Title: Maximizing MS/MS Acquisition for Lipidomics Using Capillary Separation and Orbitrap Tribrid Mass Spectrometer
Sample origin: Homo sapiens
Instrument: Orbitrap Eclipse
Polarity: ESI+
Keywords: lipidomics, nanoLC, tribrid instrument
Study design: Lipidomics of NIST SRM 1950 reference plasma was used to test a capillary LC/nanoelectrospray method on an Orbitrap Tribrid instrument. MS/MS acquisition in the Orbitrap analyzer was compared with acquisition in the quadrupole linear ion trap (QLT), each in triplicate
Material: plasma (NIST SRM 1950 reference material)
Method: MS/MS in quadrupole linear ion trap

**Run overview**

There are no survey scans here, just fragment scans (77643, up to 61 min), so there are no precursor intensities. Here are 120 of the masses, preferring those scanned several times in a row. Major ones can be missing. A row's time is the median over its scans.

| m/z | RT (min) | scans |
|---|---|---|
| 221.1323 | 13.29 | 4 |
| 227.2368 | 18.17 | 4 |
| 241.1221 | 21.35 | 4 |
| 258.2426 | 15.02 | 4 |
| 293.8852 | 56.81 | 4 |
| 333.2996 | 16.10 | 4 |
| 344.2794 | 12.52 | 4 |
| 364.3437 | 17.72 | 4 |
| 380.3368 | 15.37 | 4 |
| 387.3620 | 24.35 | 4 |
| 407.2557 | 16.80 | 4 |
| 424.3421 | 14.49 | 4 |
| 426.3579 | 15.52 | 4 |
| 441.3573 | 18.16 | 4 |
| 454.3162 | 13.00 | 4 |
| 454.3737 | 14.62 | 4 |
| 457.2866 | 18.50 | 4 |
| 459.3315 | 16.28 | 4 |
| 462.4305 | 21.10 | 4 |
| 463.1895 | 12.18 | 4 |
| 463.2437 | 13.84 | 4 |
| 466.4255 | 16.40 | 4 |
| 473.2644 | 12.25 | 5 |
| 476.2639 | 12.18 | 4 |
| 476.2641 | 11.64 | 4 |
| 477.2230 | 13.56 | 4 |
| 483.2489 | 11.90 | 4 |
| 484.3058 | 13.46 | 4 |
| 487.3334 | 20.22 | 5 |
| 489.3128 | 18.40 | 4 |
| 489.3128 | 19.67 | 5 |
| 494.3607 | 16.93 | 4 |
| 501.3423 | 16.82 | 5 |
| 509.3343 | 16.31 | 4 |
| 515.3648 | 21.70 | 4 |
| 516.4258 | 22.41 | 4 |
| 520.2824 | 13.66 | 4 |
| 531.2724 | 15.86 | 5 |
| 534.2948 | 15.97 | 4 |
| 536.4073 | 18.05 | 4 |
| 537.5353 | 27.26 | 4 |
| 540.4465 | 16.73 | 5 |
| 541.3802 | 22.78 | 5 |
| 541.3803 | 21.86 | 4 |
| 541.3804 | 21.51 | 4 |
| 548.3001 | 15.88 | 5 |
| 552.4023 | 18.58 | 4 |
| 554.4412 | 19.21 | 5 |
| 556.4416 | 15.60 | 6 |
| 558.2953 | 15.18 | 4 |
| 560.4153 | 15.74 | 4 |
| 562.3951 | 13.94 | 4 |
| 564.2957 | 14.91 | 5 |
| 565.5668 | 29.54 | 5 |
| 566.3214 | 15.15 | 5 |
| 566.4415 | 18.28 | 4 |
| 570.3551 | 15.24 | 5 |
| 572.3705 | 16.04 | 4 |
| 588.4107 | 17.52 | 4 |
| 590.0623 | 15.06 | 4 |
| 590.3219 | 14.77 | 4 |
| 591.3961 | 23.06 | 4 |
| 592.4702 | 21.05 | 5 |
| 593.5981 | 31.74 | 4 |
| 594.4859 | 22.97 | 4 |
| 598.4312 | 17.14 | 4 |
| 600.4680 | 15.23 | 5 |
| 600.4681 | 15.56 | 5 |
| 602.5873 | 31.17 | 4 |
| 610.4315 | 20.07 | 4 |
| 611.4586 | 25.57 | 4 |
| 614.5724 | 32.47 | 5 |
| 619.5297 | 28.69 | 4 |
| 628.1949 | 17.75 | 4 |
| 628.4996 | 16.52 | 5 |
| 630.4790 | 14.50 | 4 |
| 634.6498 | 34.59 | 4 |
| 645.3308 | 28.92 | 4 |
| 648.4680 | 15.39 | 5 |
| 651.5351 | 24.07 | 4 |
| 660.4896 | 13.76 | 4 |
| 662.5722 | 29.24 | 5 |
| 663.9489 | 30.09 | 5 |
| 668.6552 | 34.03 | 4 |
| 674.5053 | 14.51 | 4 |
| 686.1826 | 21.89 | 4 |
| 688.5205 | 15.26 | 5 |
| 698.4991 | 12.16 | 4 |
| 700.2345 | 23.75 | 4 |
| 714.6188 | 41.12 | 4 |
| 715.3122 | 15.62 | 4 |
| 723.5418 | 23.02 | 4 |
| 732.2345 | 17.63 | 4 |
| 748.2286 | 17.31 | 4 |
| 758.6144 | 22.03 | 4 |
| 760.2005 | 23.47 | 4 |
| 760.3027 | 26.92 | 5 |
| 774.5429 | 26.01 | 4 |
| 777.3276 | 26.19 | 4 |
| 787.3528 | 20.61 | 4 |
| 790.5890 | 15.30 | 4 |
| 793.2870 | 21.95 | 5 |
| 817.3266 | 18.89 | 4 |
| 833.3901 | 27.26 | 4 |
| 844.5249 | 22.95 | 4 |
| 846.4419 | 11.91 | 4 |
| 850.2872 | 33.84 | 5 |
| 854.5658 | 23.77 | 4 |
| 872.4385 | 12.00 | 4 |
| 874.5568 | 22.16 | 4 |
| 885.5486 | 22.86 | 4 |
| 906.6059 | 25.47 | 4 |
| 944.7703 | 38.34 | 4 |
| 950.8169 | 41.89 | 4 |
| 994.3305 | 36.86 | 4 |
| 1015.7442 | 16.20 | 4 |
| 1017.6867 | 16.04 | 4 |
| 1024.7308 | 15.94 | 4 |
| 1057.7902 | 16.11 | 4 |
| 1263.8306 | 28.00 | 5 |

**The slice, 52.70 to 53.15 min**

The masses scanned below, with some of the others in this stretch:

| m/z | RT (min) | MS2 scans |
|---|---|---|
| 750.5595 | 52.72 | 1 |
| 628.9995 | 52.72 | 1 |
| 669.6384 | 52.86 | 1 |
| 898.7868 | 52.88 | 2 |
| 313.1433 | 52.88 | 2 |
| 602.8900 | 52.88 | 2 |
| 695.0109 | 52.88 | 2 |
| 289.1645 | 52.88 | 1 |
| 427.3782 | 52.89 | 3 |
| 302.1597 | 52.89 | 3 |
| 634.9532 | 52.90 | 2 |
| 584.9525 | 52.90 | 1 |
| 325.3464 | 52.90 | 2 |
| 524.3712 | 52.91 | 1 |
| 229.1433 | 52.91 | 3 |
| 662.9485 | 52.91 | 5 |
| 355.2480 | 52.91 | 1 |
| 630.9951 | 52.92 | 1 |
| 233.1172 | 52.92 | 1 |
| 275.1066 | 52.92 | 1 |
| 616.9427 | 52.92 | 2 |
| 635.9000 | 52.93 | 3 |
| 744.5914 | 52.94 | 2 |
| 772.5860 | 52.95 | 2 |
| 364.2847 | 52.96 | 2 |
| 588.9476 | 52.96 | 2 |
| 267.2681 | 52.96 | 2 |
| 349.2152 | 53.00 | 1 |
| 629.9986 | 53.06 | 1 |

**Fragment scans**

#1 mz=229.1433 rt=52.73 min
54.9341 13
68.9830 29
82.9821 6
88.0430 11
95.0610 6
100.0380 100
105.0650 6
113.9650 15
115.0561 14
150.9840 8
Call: Tentative composition C12H21O4+. This ion alone may not settle the call. Much of the strong signal is not assigned to this ion.

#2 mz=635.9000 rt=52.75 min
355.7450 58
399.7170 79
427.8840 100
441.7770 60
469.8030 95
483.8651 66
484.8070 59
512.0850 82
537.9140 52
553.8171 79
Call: Likely inorganic or metal-containing ion.

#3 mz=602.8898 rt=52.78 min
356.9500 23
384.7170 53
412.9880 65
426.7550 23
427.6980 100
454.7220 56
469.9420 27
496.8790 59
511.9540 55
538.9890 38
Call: Likely inorganic or metal-containing ion.

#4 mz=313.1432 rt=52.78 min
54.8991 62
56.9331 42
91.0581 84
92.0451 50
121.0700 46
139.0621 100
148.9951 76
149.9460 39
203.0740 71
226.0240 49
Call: No confident match or formula.

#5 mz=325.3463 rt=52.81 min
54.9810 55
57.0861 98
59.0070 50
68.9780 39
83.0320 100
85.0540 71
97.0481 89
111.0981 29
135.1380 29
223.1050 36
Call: No annotation.

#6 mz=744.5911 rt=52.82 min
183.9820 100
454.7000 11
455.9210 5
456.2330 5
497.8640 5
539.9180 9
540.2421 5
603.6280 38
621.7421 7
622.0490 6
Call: Tentative composition C42H83NO7P+. A better scan would help confirm this. Much of the strong signal is not assigned to this ion.

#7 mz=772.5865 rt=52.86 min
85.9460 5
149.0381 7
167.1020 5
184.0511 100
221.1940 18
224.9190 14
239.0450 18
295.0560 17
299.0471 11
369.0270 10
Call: Tentatively the lipid PE 38:2 (C43H82NO8P, [M+H]+). A better scan would help confirm this.
Peak assignments: 295.0560 = C10H16O8P+

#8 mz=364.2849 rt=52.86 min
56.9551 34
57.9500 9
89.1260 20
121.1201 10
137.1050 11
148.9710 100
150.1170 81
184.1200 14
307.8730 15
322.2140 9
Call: Tentative composition C22H38NO3+. Much of the strong signal is not assigned to this ion.

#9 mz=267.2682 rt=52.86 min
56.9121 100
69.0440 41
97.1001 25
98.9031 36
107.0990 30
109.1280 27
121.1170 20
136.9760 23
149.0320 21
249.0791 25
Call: Not annotated.

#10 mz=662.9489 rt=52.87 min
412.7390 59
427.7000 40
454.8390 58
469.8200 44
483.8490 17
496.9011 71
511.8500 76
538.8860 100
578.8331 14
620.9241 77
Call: Likely inorganic or metal-containing ion.

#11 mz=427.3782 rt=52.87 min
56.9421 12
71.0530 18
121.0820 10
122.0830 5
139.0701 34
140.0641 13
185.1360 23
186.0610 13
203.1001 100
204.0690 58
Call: Ion formula C26H51O4+; adduct and structure open. A better scan would help confirm this. Much of the strong signal is not assigned to this ion.

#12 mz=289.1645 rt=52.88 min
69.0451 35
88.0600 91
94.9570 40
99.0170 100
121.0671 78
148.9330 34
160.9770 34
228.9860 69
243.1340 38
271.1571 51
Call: No confident match or formula.

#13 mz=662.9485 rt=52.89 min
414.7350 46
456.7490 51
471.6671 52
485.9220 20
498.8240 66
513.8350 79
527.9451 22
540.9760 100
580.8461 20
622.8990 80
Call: Likely inorganic or metal-containing ion.

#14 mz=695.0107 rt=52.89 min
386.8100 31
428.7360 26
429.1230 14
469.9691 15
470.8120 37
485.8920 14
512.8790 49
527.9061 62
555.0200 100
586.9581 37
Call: Likely inorganic or metal-containing ion.

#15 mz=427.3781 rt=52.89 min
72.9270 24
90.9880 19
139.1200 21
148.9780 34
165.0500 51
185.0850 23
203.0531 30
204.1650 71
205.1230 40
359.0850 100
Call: Ion formula C26H51O4+; adduct and structure open. A better scan would help confirm this. Much of the strong signal is not assigned to this ion.

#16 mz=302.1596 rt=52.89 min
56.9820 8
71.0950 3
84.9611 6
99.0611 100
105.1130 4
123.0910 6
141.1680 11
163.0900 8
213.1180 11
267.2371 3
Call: Tentative composition C14H24NO6+. A better scan would help confirm this. Much of the strong signal is not assigned to this ion.

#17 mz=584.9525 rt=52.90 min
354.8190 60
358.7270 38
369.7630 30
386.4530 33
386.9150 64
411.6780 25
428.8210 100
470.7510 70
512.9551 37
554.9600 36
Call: Likely inorganic or metal-containing ion.

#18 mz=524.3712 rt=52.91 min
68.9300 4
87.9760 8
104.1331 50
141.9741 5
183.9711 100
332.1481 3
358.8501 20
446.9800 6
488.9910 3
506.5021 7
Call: Tentative composition C26H55NO7P+. Much of the strong signal is not assigned to this ion.

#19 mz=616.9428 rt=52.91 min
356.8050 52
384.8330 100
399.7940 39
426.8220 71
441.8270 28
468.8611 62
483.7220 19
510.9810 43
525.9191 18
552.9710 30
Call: Likely inorganic or metal-containing ion.

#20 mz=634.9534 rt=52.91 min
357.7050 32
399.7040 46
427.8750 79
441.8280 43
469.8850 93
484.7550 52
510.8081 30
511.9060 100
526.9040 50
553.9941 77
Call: Likely inorganic or metal-containing ion.

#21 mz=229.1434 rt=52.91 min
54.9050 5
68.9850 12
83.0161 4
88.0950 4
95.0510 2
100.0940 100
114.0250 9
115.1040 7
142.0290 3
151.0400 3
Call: Tentative composition C12H21O4+. This ion alone may not settle the call. Much of the strong signal is not assigned to this ion.

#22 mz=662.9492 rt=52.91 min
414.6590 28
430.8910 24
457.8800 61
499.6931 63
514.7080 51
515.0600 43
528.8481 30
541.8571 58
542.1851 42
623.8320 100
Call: Likely inorganic or metal-containing ion.

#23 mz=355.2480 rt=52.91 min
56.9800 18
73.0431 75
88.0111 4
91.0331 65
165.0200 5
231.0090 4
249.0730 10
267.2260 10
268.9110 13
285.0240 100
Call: Likely siloxane background ion. A better scan would help confirm this.

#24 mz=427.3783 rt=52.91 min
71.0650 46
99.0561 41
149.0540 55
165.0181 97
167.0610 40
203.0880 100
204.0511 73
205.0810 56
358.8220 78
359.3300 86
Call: Tentative composition C26H51O4+. Much of the strong signal is not assigned to this ion.

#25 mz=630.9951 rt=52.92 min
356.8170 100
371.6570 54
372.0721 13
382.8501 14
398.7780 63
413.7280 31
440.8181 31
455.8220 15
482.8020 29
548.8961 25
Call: Likely inorganic or metal-containing ion.

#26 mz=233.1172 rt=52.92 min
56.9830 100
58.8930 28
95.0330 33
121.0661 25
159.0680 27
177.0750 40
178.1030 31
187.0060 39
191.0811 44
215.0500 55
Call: Not annotated.

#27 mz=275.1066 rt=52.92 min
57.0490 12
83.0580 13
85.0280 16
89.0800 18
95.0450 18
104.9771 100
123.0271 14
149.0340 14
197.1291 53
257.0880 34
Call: Unknown.

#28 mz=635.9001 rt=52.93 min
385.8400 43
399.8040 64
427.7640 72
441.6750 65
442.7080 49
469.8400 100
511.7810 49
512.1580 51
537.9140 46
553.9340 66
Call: Likely inorganic or metal-containing ion.

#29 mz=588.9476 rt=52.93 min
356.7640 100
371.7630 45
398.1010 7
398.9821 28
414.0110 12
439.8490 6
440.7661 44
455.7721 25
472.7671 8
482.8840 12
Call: Likely inorganic or metal-containing ion.

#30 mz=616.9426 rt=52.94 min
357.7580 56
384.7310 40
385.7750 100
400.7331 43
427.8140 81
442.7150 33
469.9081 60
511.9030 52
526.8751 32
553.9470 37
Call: Likely inorganic or metal-containing ion.

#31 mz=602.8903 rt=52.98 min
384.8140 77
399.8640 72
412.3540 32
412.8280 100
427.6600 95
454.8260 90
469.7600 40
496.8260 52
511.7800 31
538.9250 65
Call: Likely inorganic or metal-containing ion.

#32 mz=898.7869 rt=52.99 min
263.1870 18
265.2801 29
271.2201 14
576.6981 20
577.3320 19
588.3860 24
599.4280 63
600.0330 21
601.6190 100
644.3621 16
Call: Tentative composition C57H104NO6+. Much of the strong signal is not assigned to this ion.

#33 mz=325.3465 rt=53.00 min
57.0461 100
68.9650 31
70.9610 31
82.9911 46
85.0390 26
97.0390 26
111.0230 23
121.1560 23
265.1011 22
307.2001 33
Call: No confident match or formula.

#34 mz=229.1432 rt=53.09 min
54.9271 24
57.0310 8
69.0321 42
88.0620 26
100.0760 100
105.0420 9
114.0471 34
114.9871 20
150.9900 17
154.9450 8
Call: Unknown.

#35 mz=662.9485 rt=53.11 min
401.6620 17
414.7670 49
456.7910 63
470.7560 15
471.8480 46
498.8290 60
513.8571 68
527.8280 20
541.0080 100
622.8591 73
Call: Likely inorganic or metal-containing ion.

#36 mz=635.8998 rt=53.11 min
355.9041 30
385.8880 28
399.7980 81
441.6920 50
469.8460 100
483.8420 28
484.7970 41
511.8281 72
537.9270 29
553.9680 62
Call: Likely inorganic or metal-containing ion.

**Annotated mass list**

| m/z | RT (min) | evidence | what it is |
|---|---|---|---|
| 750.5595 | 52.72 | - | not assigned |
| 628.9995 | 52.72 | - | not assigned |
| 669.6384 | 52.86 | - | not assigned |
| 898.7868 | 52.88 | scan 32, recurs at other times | tentatively C57H104NO6+ (the spectrum may be mixed) (perhaps background, or a peak's tail) |
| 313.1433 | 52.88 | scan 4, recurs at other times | not assigned (perhaps background, or a peak's tail) |
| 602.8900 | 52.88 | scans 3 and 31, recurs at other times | probably an inorganic or metal-containing ion (perhaps background, or a peak's tail) |
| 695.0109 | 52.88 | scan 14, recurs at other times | probably an inorganic or metal-containing ion (perhaps background, or a peak's tail) |
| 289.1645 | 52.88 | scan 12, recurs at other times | not assigned (perhaps background, or a peak's tail) |
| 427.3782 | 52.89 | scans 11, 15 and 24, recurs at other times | probably C26H51O4+ (the spectrum may be mixed) (perhaps background, or a peak's tail) |
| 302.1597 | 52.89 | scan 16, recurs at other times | tentatively C14H24NO6+ (the spectrum may be mixed) (perhaps background, or a peak's tail) |
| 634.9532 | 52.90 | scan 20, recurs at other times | probably an inorganic or metal-containing ion (perhaps background, or a peak's tail) |
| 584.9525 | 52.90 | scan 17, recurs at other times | probably an inorganic or metal-containing ion (perhaps background, or a peak's tail) |
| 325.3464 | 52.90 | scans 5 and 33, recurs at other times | not assigned (perhaps background, or a peak's tail) |
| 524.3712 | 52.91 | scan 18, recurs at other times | tentatively C26H55NO7P+ (the spectrum may be mixed) (perhaps background, or a peak's tail) |
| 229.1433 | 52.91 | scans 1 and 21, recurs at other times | tentatively C12H21O4+ (the spectrum may be mixed) (perhaps background, or a peak's tail) |
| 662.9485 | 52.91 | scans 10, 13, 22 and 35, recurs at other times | probably an inorganic or metal-containing ion (perhaps background, or a peak's tail) |
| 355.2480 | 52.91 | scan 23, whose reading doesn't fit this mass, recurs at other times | not assigned (perhaps background, or a peak's tail) |
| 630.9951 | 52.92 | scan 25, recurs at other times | probably an inorganic or metal-containing ion (perhaps background, or a peak's tail) |
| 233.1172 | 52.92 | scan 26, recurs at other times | not assigned (perhaps background, or a peak's tail) |
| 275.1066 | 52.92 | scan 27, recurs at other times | not assigned (perhaps background, or a peak's tail) |
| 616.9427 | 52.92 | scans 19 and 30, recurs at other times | probably an inorganic or metal-containing ion (perhaps background, or a peak's tail) |
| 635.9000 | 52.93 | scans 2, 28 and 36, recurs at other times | probably an inorganic or metal-containing ion (perhaps background, or a peak's tail) |
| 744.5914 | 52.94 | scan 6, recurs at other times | tentatively C42H83NO7P+ (the spectrum may be mixed) (perhaps background, or a peak's tail) |
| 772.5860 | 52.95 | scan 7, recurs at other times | tentatively PE 38:2, C43H82NO8P [M+H]+ (perhaps background, or a peak's tail) |
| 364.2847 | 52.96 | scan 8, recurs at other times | tentatively C22H38NO3+ (the spectrum may be mixed) (perhaps background, or a peak's tail) |
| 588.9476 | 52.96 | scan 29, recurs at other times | probably an inorganic or metal-containing ion (perhaps background, or a peak's tail) |
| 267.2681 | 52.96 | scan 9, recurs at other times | not assigned (perhaps background, or a peak's tail) |
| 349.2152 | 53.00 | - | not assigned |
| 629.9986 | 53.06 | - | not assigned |